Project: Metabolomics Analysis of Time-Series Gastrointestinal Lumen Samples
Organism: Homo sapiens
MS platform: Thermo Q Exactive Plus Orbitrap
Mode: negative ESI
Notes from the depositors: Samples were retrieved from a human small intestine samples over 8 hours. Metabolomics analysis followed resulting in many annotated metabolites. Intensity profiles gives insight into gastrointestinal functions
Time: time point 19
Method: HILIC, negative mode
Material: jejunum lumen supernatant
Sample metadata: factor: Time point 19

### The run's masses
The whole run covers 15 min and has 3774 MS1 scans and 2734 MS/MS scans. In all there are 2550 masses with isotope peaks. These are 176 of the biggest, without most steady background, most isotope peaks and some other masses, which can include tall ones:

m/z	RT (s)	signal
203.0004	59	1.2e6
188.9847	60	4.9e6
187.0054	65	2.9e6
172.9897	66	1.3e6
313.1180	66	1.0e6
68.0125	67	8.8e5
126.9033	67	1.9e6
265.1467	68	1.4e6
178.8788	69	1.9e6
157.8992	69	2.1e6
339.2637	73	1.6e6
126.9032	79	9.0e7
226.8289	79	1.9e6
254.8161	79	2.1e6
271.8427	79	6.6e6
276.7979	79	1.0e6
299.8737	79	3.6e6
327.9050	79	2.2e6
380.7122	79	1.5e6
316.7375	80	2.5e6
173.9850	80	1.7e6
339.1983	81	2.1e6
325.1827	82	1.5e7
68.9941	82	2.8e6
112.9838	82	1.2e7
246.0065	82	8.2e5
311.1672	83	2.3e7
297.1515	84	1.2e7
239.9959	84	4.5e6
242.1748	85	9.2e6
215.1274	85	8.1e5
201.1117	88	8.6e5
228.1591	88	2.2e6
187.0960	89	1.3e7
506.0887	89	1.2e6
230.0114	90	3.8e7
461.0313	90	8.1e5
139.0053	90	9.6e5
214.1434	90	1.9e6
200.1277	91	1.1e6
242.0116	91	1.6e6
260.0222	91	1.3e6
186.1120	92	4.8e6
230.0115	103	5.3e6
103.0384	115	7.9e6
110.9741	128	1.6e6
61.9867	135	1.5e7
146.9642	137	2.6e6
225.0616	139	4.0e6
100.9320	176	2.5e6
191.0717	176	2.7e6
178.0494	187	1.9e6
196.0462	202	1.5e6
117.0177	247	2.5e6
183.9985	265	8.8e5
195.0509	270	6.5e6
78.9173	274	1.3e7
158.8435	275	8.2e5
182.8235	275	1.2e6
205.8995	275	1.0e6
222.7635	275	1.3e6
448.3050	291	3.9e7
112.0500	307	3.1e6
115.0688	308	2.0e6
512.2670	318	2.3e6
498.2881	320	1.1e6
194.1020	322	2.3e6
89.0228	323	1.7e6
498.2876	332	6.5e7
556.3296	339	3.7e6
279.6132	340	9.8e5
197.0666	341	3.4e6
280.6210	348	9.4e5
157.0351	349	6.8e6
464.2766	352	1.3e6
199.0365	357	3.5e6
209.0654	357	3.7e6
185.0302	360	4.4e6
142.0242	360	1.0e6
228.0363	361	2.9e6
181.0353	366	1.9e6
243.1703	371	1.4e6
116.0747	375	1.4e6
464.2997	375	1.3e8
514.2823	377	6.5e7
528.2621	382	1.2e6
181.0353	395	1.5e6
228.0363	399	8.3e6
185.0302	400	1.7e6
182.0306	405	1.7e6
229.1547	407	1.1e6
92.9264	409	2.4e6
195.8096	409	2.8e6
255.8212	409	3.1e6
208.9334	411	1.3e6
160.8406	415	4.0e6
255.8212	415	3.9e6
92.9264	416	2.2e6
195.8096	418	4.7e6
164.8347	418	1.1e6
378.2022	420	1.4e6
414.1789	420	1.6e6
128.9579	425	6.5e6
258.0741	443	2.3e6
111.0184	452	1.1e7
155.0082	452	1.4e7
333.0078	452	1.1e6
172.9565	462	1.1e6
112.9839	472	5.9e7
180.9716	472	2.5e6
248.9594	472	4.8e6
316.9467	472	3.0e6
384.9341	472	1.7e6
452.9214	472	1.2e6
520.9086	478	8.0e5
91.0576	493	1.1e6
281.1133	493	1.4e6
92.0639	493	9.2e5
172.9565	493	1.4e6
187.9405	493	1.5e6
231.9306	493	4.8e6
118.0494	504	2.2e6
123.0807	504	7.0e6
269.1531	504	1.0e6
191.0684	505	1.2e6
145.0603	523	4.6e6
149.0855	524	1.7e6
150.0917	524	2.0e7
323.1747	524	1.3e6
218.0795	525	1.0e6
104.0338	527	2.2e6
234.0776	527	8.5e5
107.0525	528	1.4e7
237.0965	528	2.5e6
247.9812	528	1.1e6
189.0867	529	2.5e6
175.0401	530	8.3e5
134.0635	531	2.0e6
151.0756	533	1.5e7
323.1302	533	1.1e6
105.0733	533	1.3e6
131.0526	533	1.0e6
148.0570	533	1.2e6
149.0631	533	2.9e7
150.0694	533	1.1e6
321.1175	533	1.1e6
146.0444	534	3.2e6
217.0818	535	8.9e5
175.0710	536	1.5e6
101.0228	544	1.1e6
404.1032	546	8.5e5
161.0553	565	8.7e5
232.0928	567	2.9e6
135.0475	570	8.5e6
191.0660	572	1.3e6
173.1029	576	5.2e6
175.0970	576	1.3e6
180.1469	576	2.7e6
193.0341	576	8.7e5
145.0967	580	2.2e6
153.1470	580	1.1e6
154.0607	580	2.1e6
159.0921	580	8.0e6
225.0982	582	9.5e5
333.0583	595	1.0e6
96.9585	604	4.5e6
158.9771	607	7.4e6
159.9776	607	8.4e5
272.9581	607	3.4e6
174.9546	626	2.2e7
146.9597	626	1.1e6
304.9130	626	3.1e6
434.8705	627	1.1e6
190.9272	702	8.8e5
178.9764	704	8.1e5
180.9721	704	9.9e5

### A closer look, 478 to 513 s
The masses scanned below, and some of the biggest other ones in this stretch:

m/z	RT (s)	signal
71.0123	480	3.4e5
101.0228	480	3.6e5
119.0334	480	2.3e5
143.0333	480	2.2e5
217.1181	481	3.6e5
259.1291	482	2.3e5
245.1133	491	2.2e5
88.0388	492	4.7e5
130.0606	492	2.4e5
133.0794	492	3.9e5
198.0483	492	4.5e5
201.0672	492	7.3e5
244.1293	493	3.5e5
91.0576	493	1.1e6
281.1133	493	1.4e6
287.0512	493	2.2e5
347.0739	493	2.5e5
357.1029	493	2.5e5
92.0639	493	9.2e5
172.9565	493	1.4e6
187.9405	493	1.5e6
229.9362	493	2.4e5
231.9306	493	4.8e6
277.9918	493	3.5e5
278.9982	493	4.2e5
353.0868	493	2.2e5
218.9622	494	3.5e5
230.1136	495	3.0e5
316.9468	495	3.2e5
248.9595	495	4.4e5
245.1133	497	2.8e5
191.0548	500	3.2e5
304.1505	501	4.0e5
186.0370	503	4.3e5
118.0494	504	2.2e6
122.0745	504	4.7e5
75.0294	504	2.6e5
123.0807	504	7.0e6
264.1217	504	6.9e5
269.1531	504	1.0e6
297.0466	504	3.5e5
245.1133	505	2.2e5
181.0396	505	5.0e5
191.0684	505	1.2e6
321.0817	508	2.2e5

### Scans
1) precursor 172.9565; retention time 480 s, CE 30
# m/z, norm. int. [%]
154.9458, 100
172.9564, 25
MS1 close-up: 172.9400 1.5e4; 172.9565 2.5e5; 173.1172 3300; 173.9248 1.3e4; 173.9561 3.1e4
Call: Reads as inorganic or metal-containing ion. A better scan would help confirm this.

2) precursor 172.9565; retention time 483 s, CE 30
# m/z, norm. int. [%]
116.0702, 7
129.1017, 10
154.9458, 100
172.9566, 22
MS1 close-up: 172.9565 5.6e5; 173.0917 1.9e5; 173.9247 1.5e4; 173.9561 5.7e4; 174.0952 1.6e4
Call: Reads as inorganic or metal-containing ion. A better scan would help confirm this.

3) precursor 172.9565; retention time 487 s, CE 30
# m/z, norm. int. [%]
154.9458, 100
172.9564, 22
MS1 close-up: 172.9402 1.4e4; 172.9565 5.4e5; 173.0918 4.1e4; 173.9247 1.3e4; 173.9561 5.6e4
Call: Reads as inorganic or metal-containing ion. A better scan would help confirm this.

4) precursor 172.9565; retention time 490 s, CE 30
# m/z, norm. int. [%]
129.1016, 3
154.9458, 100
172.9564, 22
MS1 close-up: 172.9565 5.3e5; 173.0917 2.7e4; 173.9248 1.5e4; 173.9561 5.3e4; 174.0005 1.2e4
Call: Reads as inorganic or metal-containing ion. A better scan would help confirm this.

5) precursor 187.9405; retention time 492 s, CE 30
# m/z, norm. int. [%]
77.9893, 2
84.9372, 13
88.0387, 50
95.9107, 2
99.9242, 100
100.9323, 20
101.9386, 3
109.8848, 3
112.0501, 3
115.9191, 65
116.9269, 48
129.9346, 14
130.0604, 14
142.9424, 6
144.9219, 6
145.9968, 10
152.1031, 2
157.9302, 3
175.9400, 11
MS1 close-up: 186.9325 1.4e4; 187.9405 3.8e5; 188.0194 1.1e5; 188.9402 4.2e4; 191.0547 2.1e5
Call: Reads as inorganic or metal-containing ion.

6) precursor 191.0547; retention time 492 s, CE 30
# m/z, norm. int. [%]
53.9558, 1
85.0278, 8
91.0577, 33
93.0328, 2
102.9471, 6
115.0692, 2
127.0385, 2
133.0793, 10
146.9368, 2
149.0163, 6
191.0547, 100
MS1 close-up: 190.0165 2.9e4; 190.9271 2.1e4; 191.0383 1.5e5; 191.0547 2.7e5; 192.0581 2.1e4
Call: Ion formula probably C7H11O6-.

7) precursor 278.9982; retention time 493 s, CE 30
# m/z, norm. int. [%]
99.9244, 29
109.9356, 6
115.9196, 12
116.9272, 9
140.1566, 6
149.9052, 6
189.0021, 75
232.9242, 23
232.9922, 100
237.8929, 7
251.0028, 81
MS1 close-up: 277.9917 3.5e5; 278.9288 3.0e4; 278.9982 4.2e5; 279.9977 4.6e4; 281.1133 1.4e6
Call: Probably not a sample metabolite as such: iron adduct ion, FeC8H15O5S-.

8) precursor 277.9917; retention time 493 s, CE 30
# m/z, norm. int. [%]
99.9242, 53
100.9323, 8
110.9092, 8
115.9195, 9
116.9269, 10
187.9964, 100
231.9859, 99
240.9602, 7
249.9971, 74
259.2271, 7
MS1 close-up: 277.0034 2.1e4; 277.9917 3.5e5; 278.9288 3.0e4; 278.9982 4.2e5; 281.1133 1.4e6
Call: Mass differences fit CO to 249.9971, CH2O2 to 231.9859.

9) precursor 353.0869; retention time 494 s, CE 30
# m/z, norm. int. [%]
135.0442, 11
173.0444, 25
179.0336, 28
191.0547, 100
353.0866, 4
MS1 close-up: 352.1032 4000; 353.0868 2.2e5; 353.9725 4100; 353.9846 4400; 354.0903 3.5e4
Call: Ion formula C16H17O9-; adduct and structure open.
Annotated peaks: 135.0442: C8H7O2-; 173.0444: C7H9O5-; 179.0336: C9H7O4-; 191.0547: C7H11O6-; 353.0866: C16H17O9- (precursor)

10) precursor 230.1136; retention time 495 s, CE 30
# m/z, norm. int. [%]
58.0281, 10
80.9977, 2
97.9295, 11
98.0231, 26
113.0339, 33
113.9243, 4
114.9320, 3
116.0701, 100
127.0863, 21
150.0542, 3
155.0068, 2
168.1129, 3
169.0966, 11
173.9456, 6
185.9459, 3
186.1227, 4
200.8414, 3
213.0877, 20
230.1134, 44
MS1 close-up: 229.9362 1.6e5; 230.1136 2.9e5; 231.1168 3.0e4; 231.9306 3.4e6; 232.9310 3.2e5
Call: Ion formula C9H16N3O4-; adduct and structure open.
Annotated peaks: 58.0281: C2H4NO-; 98.0231: C4H4NO2-; 113.0339: C4H5N2O2-; 116.0701: C5H10NO2-; 127.0863: C6H11N2O-; 169.0966: C8H13N2O2- loss of CH3NO2; 213.0877: C9H13N2O4- loss of NH3; 230.1134: C9H16N3O4- (precursor)

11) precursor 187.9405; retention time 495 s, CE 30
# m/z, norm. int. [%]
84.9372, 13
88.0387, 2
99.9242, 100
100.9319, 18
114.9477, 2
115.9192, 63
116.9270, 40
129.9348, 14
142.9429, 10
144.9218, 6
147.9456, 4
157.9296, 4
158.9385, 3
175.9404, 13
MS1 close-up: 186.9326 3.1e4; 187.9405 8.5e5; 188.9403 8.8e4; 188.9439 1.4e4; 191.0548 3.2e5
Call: Reads as inorganic or metal-containing ion.

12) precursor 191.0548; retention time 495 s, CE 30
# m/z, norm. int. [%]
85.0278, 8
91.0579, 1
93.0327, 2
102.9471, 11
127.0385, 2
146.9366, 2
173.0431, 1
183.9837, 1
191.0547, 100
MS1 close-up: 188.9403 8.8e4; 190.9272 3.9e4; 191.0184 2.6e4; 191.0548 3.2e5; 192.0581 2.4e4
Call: Ion formula C7H11O6-; adduct and structure open.

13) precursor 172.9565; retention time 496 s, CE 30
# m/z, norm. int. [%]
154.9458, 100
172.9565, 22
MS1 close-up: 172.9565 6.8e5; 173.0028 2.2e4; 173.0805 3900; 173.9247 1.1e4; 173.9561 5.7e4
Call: Reads as inorganic or metal-containing ion. A better scan would help confirm this.

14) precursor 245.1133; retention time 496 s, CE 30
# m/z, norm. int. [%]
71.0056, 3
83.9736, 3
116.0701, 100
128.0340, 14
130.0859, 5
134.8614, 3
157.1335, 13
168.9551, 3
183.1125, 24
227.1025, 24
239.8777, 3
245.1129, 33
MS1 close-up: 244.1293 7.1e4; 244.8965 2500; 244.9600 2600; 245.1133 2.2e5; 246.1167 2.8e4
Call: [M-H]- of C10H18N2O5; a weak lead is Val-Glu, CC(C)C(N)C(=O)NC(CCC(=O)O)C(=O)O or something close to it.
Annotated peaks: 116.0701: C5H10NO2-; 128.0340: C5H6NO3-; 130.0859: C6H12NO2-; 157.1335: C8H17N2O- loss of C2O4; 183.1125: C9H15N2O2- loss of CH2O3; 227.1025: C10H15N2O4- loss of H2O; 245.1129: C10H17N2O5- (precursor)

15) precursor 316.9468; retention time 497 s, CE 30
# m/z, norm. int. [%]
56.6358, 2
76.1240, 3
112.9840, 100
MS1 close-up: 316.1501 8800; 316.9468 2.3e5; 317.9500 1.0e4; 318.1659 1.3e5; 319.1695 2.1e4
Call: Probably not a sample metabolite as such: salt cluster ion, C5H5O10Na4-. A better scan would help confirm this.

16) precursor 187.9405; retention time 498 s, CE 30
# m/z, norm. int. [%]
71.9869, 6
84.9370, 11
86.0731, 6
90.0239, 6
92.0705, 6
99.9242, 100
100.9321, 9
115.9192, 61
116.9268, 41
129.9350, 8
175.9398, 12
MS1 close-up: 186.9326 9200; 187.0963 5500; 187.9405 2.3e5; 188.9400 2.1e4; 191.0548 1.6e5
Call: Reads as inorganic or metal-containing ion.

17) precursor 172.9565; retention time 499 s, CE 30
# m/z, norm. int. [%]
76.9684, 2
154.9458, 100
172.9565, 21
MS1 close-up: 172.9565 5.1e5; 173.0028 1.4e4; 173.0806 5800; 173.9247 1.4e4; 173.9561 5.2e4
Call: Reads as inorganic or metal-containing ion. A better scan would help confirm this.

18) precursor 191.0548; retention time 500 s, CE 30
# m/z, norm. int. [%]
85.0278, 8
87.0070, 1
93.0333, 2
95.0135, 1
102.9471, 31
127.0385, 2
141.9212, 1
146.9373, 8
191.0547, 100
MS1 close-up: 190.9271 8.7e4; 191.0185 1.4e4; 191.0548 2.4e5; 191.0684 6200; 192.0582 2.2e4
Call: Ion formula C7H11O6-; adduct and structure open.

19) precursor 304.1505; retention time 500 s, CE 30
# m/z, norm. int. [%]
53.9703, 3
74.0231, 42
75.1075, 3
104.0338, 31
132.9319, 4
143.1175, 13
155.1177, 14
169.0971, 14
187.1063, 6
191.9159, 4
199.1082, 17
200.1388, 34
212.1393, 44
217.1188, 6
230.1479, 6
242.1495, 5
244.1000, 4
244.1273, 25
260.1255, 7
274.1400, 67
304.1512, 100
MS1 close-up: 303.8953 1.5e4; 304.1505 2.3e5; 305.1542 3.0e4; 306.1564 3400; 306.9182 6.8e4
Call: Ion formula C12H22N3O6-; adduct and structure open.
Annotated peaks: 74.0231: C2H4NO2-; 104.0338: C3H6NO3-; 143.1175: C7H15N2O-; 155.1177: C8H15N2O-; 169.0971: C8H13N2O2-; 187.1063: C8H15N2O3-; 199.1082: C9H15N2O3-; 200.1388: C9H18N3O2-; 212.1393: C10H18N3O2- loss of C2H4O4; 217.1188: C9H17N2O4- loss of C3H5NO2; 230.1479: C10H20N3O3- loss of C2H2O3; 242.1495: C11H20N3O3- loss of CH2O3; 244.1273: C10H18N3O4- loss of C2H4O2; 274.1400: C11H20N3O5- loss of CH2O; 304.1512: C12H22N3O6- (precursor)

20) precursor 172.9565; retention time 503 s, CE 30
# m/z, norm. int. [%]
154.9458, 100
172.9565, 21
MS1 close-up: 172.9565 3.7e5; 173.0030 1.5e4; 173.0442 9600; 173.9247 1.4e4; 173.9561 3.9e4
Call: Reads as inorganic or metal-containing ion. A better scan would help confirm this.

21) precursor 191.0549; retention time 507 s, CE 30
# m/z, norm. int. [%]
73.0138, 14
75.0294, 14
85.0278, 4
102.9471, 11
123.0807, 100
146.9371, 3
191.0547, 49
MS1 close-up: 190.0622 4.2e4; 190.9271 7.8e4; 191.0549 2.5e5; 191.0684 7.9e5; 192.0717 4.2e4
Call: Ion formula C7H11O6-; adduct and structure open. A better scan would help confirm this. Some main peaks are unassigned, so the spectrum may be mixed. The spectrum may be mixed.

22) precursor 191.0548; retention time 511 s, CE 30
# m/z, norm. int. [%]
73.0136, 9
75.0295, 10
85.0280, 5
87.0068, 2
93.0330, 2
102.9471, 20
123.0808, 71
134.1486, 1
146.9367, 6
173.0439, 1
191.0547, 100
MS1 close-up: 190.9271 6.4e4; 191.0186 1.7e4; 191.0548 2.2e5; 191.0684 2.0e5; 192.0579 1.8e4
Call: Ion formula C7H11O6-; adduct and structure open. A better scan would help confirm this. Some main peaks are unassigned, so the spectrum may be mixed. The spectrum may be mixed.

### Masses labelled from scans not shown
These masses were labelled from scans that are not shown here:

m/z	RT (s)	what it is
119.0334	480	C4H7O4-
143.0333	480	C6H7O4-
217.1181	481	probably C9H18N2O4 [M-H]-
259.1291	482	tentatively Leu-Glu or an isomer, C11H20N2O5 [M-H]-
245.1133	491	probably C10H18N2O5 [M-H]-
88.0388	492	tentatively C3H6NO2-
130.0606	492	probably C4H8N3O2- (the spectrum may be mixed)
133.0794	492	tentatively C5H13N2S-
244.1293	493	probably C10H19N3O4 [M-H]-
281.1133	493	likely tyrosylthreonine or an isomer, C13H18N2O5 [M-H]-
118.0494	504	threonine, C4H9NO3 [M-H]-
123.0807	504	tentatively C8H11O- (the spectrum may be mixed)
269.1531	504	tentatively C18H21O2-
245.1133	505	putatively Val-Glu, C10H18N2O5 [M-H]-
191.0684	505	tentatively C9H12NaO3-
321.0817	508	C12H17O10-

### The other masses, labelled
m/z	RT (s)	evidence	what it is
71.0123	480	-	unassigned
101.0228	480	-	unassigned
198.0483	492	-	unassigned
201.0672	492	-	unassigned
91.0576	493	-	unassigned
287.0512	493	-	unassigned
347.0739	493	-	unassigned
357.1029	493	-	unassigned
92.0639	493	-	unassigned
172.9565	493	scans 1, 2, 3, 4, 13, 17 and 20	probably an inorganic or metal-containing ion
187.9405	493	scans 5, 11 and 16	probably an inorganic or metal-containing ion
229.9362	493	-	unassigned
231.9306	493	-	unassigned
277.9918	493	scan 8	unassigned
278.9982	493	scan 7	probably an iron adduct ion
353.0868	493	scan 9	C16H17O9-
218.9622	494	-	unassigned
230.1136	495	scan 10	C9H16N3O4-
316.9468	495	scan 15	probably a salt cluster ion
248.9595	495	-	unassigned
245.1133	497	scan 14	tentatively Val-Glu or an isomer, C10H18N2O5 [M-H]-
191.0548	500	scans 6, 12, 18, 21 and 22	tentatively C7H11O6-
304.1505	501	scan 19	C12H22N3O6-
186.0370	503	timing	probably [M-H+HCOONa]- of the molecule that gives 118.0494 (threonine)
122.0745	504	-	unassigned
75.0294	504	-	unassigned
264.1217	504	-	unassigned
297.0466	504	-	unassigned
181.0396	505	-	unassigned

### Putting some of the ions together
- At 504 s, 2 masses probably come from one molecule, threonine (C4H9NO3): 118.0494 [M-H]- and 186.0370 [M-H+HCOONa]-.